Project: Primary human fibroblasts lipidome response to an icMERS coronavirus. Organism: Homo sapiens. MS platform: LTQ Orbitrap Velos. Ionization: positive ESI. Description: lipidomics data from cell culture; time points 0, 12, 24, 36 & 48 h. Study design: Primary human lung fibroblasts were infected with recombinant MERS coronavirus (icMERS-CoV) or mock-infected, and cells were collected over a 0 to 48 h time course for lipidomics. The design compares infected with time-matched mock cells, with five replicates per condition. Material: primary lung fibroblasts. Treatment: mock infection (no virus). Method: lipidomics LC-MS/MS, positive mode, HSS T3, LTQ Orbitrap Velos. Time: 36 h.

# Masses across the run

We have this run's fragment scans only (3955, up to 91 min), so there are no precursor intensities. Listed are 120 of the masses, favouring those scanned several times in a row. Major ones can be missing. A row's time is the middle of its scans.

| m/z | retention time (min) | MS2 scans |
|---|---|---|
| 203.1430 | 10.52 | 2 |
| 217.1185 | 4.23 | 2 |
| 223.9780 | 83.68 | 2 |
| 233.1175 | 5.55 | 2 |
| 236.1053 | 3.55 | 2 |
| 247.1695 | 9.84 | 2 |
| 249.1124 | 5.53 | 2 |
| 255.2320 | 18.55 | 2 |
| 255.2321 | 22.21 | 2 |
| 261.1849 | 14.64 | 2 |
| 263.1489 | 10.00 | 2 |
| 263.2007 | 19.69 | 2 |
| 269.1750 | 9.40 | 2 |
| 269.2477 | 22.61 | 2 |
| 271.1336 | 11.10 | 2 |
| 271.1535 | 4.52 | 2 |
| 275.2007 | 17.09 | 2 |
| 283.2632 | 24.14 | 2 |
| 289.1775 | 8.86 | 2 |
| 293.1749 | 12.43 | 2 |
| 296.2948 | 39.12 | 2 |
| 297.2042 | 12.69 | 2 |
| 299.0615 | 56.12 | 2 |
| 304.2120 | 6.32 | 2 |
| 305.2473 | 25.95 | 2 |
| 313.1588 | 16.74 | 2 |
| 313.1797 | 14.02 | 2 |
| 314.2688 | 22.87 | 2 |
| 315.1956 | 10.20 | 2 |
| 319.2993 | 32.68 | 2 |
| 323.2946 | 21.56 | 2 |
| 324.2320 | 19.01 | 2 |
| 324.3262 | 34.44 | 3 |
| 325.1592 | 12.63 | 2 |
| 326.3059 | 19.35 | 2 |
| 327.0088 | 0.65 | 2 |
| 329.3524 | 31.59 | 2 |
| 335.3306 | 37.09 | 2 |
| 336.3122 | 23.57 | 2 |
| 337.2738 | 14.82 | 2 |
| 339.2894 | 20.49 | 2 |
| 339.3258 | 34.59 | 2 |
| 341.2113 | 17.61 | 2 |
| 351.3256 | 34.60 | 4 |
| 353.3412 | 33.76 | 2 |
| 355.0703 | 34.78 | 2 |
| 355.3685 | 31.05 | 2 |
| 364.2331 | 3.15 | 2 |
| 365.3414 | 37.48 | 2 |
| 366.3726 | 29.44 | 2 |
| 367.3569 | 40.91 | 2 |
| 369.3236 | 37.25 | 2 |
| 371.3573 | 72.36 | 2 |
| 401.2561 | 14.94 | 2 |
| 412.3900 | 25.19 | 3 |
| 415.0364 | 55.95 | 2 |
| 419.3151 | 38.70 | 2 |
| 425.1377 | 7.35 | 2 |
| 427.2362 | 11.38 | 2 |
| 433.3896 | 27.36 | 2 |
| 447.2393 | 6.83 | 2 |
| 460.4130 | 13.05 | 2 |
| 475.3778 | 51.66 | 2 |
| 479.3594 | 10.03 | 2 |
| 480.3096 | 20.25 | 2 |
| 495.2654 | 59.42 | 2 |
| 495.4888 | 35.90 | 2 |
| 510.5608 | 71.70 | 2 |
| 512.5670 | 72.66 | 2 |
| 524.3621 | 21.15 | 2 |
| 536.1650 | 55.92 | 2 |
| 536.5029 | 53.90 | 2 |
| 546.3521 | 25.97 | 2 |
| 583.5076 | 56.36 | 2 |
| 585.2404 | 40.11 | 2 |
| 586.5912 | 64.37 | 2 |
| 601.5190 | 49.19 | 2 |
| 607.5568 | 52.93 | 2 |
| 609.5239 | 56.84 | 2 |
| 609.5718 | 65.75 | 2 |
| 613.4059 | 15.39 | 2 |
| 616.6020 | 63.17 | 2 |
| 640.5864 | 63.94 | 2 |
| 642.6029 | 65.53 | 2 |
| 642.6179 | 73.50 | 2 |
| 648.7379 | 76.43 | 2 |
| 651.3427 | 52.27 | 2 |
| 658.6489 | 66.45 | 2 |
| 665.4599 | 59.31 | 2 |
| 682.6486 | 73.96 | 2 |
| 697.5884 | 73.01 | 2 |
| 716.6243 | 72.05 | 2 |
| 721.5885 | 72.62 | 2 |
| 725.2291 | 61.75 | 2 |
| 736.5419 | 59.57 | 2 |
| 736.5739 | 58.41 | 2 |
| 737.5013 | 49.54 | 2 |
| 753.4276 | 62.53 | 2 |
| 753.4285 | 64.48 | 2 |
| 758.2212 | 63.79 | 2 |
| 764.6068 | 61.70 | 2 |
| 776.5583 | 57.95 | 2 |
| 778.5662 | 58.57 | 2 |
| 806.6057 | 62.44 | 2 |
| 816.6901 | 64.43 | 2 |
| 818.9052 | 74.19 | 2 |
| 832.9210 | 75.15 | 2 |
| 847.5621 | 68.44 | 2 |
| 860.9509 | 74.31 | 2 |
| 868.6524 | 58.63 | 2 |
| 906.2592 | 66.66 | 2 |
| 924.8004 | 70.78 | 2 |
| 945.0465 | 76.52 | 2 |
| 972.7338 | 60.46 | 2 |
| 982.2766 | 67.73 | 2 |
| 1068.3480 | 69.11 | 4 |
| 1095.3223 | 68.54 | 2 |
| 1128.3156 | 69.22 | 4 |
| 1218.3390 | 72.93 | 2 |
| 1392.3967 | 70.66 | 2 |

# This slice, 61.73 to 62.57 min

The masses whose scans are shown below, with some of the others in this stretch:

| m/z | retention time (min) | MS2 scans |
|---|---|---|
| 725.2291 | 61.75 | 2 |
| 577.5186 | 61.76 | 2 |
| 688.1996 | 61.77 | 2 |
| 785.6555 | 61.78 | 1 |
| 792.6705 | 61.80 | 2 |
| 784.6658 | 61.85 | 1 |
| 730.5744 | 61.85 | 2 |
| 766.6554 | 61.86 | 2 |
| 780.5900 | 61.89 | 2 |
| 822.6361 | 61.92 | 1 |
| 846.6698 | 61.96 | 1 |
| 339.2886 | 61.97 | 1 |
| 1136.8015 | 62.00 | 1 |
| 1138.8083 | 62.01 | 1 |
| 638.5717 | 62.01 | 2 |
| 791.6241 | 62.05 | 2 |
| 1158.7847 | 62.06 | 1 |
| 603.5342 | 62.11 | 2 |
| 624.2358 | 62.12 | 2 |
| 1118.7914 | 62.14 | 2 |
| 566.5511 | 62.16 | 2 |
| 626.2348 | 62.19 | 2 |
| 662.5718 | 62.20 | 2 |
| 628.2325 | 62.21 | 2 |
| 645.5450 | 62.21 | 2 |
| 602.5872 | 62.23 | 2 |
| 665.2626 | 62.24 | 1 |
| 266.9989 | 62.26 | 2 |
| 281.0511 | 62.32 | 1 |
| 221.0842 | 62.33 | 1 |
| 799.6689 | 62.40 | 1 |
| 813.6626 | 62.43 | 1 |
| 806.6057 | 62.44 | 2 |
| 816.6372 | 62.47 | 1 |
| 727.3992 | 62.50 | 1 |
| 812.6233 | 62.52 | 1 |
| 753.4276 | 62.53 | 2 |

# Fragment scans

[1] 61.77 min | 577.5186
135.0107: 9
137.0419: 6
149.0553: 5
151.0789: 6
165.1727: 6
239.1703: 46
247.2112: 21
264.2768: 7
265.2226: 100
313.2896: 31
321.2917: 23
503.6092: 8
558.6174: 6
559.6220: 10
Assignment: Tentative composition C37H69O4+.

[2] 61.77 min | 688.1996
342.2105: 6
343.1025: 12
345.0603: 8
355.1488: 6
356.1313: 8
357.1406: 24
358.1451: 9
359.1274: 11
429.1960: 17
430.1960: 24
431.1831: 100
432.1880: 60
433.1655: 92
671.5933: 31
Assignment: Formula candidates: C29H39NO16P+, score 0.12.

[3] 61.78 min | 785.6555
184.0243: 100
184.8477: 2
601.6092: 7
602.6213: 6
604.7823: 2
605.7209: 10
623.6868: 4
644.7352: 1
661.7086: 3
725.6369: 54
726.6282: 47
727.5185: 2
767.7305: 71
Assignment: Tentative composition C45H90N2O6P+. This scan alone may not settle the call.

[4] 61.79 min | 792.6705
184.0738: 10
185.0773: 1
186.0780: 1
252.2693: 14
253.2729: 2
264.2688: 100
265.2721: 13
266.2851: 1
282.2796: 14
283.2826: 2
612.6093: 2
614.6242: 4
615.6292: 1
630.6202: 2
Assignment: Tentatively the lipid HexCer 42:2;O2 (C48H91NO8, [M+H-H2O]+). (p = 0.70).
Peak assignments: m/z 614.6242 C42H80NO+; m/z 282.2796 C18H36NO+; m/z 264.2688 C18H34N+; m/z 252.2693 C17H34N+

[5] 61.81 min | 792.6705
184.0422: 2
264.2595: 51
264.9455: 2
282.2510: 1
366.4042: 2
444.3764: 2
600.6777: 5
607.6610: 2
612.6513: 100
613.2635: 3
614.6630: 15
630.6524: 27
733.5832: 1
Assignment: Tentative composition C48H90NO7+. This scan alone may not settle the call.

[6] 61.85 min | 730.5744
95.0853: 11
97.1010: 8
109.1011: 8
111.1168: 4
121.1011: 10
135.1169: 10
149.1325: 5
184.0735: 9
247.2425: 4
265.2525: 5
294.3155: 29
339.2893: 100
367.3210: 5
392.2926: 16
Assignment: Composition C41H81NO7P+; not identified further. (p = 1.00).
Peak assignments: m/z 392.2926 C20H43NO4P+; m/z 367.3210 C23H43O3+; m/z 339.2893 C21H39O3+; m/z 294.3155 C20H40N+; m/z 265.2525 C18H33O+; m/z 247.2425 C18H31+; m/z 184.0735 C5H15NO4P+; m/z 149.1325 C11H17+; m/z 135.1169 C10H15+; m/z 121.1011 C9H13+; m/z 109.1011 C8H13+; m/z 97.1010 C7H13+; m/z 95.0853 C7H11+

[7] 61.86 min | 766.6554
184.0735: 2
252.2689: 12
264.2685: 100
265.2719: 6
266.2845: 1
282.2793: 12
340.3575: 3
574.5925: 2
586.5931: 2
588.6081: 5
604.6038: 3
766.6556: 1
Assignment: C46H88NO7+; most likely C46H89NO8 as [M+H-H2O]+. No structure assigned. (p = 0.99). Class: Sphingolipids.
Peak assignments: m/z 766.6556 C46H88NO7+ precursor; m/z 588.6081 C40H78NO+; m/z 282.2793 C18H36NO+; m/z 264.2685 C18H34N+; m/z 252.2689 C17H34N+

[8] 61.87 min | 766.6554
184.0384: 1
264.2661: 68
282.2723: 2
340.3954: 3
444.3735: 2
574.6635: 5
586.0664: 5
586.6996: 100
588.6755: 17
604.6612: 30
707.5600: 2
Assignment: Tentative composition C46H88NO7+. Some main peaks are unassigned, so the spectrum may be mixed.

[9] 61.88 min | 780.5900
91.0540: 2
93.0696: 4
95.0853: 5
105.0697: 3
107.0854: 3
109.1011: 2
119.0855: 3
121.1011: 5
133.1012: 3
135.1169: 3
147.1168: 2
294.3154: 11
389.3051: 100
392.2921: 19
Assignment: Composition C45H83NO7P+; not identified further. (p = 1.00). Class: Glycerophospholipids.
Peak assignments: m/z 392.2921 C20H43NO4P+; m/z 389.3051 C25H41O3+; m/z 294.3154 C20H40N+; m/z 121.1011 C9H13+; m/z 95.0853 C7H11+

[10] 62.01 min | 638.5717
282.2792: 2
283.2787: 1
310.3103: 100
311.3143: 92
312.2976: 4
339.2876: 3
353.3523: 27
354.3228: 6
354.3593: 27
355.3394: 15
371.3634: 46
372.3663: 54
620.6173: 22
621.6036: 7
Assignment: Tentative composition C39H76NO5+.

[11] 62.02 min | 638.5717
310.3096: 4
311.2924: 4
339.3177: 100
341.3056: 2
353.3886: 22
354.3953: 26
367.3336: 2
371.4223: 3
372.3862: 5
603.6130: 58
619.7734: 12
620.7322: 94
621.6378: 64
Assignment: Tentative composition C39H76NO5+. Some main peaks are unassigned, so the spectrum may be mixed.

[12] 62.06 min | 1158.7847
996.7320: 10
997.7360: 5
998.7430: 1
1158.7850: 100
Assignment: [M+Na]+ of C60H113NO18; a weak lead is CCCCCCCCCCCCCC=CC(O)C(COC1OC(CO)C(O)C(OC2OC(CO)C(O)C(O)C2O)C1OC1OC(CO)C(O)C(O)C1O)NC(=O)CCCCCCCCCCCCCCCCCCCCCCC or something close to it. (p = 0.52).
Ranked candidates for C60H113NO18 [M+Na]+: 33% CCCCCCCCCCCCCC=CC(O)C(COC1OC(CO)C(O)C(OC2OC(CO)C(O)C(O)C2O)C1OC1OC(CO)C(O)C(O)C1O)NC(=O)CCCCCCCCCCCCCCCCCCCCCCC; 9% CCCCCCCCCCCCCC=CC(O)C(COC1OC(COC2OC(CO)C(OC3OC(CO)C(O)C(O)C3O)C(O)C2O)C(O)C(O)C1O)NC(=O)CCCCCCCCCCCCCCCCCCCCCCC; 7% CCCCCCCCCCCCCC=CC(O)C(COC1OC(CO)C(OC2OC(CO)C(OC3OC(CO)C(O)C(O)C3O)C(O)C2O)C(O)C1O)NC(=O)CCCCCCCCCCCCCCCCCCCCCCC; 5% iGb3Cer d18:1/24:0, CCCCCCCCCCCCCC=CC(O)C(COC1OC(CO)C(OC2OC(CO)C(O)C(OC3OC(CO)C(O)C(O)C3O)C2O)C(O)C1O)NC(=O)CCCCCCCCCCCCCCCCCCCCCCC; 46% other
Peak assignments: m/z 1158.7850 C60H113NNaO18+ precursor; m/z 997.7360 C53H105O16+; m/z 996.7320 C54H103NNaO13+

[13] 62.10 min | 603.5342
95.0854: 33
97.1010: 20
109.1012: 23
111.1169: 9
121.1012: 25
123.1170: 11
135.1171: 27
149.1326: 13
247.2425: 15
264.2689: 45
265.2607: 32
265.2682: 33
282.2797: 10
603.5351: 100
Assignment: Tentative composition C39H71O4+. This scan alone may not settle the call. (p = 0.82).
Peak assignments: m/z 603.5351 C39H71O4+ precursor; m/z 247.2425 C18H31+; m/z 149.1326 C11H17+; m/z 135.1171 C10H15+; m/z 123.1170 C9H15+; m/z 121.1012 C9H13+; m/z 111.1169 C8H15+; m/z 109.1012 C8H13+; m/z 97.1010 C7H13+; m/z 95.0854 C7H11+

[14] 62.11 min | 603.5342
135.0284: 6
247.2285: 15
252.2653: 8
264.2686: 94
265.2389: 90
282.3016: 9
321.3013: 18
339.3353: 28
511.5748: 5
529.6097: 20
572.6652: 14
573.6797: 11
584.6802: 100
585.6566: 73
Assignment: Composition C39H71O4+; not identified further. This scan alone may not settle the call. Some main peaks are unassigned, so the spectrum may be mixed.

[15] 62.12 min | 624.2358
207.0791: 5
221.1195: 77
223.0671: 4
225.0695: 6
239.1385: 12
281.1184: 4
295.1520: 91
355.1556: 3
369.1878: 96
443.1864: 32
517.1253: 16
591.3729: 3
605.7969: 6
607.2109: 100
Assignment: Likely siloxane background ion. This scan alone may not settle the call. (p = 0.93)

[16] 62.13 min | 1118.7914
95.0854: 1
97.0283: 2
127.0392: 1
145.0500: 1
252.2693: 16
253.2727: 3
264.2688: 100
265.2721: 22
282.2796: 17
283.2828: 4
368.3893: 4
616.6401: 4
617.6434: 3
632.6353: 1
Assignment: [M+H-H2O]+ of C60H113NO18; a weak lead is CCCCCCCCCCCCCC=CC(O)C(COC1OC(CO)C(OC2OC(CO)C(OC3OC(CO)C(O)C(O)C3O)C(O)C2O)C(O)C1O)NC(=O)CCCCCCCCCCCCCCCCCCCCCCC or something close to it. (p = 0.53).
Ranked candidates for C60H113NO18 [M+H-H2O]+: 25% CCCCCCCCCCCCCC=CC(O)C(COC1OC(CO)C(OC2OC(CO)C(OC3OC(CO)C(O)C(O)C3O)C(O)C2O)C(O)C1O)NC(=O)CCCCCCCCCCCCCCCCCCCCCCC; 7% CCCCCCCCCCCCCC=CC(O)C(COC1OC(CO)C(O)C(OC2OC(CO)C(O)C(O)C2O)C1OC1OC(CO)C(O)C(O)C1O)NC(=O)CCCCCCCCCCCCCCCCCCCCCCC; 6% CCCCCCCCCCCCCC=CC(O)C(COC1OC(COC2OC(CO)C(OC3OC(CO)C(O)C(O)C3O)C(O)C2O)C(O)C(O)C1O)NC(=O)CCCCCCCCCCCCCCCCCCCCCCC; 6% iGb3Cer d18:1/24:0, CCCCCCCCCCCCCC=CC(O)C(COC1OC(CO)C(OC2OC(CO)C(O)C(OC3OC(CO)C(O)C(O)C3O)C2O)C(O)C1O)NC(=O)CCCCCCCCCCCCCCCCCCCCCCC; 56% other
Peak assignments: m/z 616.6401 C42H82NO+; m/z 282.2796 C18H36NO+; m/z 264.2688 C18H34N+; m/z 252.2693 C17H34N+

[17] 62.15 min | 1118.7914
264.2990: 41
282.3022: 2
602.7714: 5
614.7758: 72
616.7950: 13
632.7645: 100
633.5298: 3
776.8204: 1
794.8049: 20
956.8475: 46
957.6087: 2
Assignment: Composition C60H112NO17+; not identified further. This scan alone may not settle the call. Some main peaks are unassigned, so the spectrum may be mixed.

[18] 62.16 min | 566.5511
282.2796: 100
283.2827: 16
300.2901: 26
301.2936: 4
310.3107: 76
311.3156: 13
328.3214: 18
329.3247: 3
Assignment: C36H72NO3+; most likely C36H71NO3 as [M+H]+. No structure assigned. (p = 0.98). Class: Fatty Acyls.
Ranked candidates for C36H71NO3 [M+H]+: 6% N-hexadecanoyl-N-(2-hydroxyethyl)octadecanamide, CCCCCCCCCCCCCCCCCC(=O)N(CCO)C(=O)CCCCCCCCCCCCCCC; 3% CCCCCCCCCCCCCCCCCC(=O)NCCOC(=O)CCCCCCCCCCCCCCC (in silico); 3% CCCCCCCCCCCCCCCCCC(=O)OCCNC(=O)CCCCCCCCCCCCCCC (in silico); 88% other
Peak assignments: m/z 328.3214 C20H42NO2+; m/z 310.3107 C20H40NO+; m/z 300.2901 C18H38NO2+; m/z 282.2796 C18H36NO+

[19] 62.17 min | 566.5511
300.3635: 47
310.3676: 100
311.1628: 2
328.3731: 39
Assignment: Composition C36H72NO3+; not identified further. This scan alone may not settle the call. Some main peaks are unassigned, so the spectrum may be mixed.

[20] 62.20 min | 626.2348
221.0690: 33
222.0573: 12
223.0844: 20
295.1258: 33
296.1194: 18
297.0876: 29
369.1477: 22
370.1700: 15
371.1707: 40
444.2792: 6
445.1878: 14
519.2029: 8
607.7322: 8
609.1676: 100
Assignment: Likely siloxane background ion. This scan alone may not settle the call. (p = 0.93)

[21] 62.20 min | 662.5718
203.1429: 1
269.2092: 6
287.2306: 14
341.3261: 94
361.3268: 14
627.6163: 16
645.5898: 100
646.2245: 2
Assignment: Composition C41H76NO5+; not identified further. This scan alone may not settle the call. Some main peaks are unassigned, so the spectrum may be mixed.

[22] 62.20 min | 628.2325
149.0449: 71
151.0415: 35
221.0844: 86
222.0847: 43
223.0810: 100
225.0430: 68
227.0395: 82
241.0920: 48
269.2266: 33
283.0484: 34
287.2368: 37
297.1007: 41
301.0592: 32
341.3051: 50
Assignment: Unassigned.

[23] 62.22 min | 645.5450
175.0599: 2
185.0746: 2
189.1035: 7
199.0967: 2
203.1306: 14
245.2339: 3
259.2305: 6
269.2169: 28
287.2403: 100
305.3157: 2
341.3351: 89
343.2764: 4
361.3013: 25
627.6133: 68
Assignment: Composition C41H73O5+; not identified further. This scan alone may not settle the call. Some main peaks are unassigned, so the spectrum may be mixed.

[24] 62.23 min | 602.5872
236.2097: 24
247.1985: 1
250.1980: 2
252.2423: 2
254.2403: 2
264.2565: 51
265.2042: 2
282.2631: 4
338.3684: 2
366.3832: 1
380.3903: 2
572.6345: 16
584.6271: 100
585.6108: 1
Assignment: Composition C40H76NO2+; not identified further. This scan alone may not settle the call. Some main peaks are unassigned, so the spectrum may be mixed.

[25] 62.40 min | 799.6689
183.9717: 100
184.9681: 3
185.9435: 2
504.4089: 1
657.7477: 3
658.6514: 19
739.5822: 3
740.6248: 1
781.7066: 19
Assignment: Composition C46H92N2O6P+; not identified further. Some main peaks are unassigned, so the spectrum may be mixed.

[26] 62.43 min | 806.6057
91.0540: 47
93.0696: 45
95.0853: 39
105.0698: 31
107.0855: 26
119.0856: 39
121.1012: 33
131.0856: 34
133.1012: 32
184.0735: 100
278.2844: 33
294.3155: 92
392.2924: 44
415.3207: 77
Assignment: Tentative composition C47H85NO7P+. (p = 0.69).
Peak assignments: m/z 415.3207 C27H43O3+; m/z 392.2924 C20H43NO4P+; m/z 294.3155 C20H40N+; m/z 278.2844 C19H36N+; m/z 184.0735 C5H15NO4P+; m/z 133.1012 C10H13+; m/z 131.0856 C10H11+; m/z 121.1012 C9H13+; m/z 119.0856 C9H11+; m/z 107.0855 C8H11+; m/z 105.0698 C8H9+; m/z 95.0853 C7H11+; m/z 93.0696 C7H9+; m/z 91.0540 C7H7+

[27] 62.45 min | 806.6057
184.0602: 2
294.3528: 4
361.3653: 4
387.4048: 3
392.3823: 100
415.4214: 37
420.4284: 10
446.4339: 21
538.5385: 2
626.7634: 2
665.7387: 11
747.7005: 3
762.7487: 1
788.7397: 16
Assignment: Composition C47H85NO7P+; not identified further. This scan alone may not settle the call. Some main peaks are unassigned, so the spectrum may be mixed.

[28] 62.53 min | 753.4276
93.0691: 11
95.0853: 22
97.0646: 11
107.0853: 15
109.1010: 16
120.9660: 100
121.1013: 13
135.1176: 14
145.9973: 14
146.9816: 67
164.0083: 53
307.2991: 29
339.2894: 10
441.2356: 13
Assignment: Small ions: 121.1013 C9H13+, 109.1010 C8H13+, 107.0853 C8H11+, 97.0646 C6H9O+, 95.0853 C7H11+.

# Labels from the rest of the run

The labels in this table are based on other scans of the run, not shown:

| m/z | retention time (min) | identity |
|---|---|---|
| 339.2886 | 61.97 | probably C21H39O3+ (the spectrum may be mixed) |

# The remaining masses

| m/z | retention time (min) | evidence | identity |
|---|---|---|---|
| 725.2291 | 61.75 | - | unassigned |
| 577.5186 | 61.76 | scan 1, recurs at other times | tentatively C37H69O4+ (perhaps background, or a peak's tail) |
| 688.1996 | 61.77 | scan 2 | unassigned |
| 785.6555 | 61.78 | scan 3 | tentatively C45H90N2O6P+ |
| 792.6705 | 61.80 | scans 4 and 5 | tentatively HexCer 42:2;O2, C48H91NO8 [M+H-H2O]+ |
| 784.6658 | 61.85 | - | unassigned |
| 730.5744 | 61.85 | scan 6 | C41H81NO7P+ |
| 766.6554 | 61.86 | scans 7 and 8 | probably C46H89NO8 [M+H-H2O]+ |
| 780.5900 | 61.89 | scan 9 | C45H83NO7P+ |
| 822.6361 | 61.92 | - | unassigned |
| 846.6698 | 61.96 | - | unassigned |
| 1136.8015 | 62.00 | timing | probably [M+H]+ of the molecule that gives 1158.7847 (C60H113NO18) |
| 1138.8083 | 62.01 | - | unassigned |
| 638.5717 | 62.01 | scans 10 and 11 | tentatively C39H76NO5+ |
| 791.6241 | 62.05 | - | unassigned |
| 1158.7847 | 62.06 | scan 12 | tentatively CCCCCCCCCCCCCC=CC(O)C(COC1OC(CO)C(O)C(OC2OC(CO)C(O)C(O)C2O)C1OC1OC(CO)C(O)C(O)C1O)NC(=O)CCCCCCCCCCCCCCCCCCCCCCC or an isomer, C60H113NO18 [M+Na]+ |
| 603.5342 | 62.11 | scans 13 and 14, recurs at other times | tentatively C39H71O4+ (perhaps background, or a peak's tail) |
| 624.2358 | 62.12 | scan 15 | probably a siloxane background ion |
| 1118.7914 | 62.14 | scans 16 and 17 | tentatively CCCCCCCCCCCCCC=CC(O)C(COC1OC(CO)C(OC2OC(CO)C(OC3OC(CO)C(O)C(O)C3O)C(O)C2O)C(O)C1O)NC(=O)CCCCCCCCCCCCCCCCCCCCCCC or an isomer, C60H113NO18 [M+H-H2O]+ |
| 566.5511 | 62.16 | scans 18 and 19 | probably C36H71NO3 [M+H]+ |
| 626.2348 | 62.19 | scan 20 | probably a siloxane background ion |
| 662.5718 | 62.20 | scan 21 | probably C41H76NO5+ (the spectrum may be mixed) |
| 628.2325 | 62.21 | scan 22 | unassigned |
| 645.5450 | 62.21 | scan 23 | probably C41H73O5+ (the spectrum may be mixed) |
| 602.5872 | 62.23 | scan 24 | probably C40H76NO2+ (the spectrum may be mixed) |
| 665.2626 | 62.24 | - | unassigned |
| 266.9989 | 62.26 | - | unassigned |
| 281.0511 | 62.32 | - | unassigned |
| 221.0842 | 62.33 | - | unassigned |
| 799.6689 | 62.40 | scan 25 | probably C46H92N2O6P+ (the spectrum may be mixed) |
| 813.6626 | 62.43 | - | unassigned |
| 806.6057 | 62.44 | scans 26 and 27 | tentatively C47H85NO7P+ |
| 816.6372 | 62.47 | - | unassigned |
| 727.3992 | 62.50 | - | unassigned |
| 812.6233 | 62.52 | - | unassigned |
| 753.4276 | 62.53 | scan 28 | unassigned |

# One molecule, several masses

- At 62.06 min, 2 masses probably come from one molecule, tentatively CCCCCCCCCCCCCC=CC(O)C(COC1OC(CO)C(O)C(OC2OC(CO)C(O)C(O)C2O)C1OC1OC(CO)C(O)C(O)C1O)NC(=O)CCCCCCCCCCCCCCCCCCCCCCC or an isomer (C60H113NO18): 1158.7847 [M+Na]+ and 1136.8015 [M+H]+.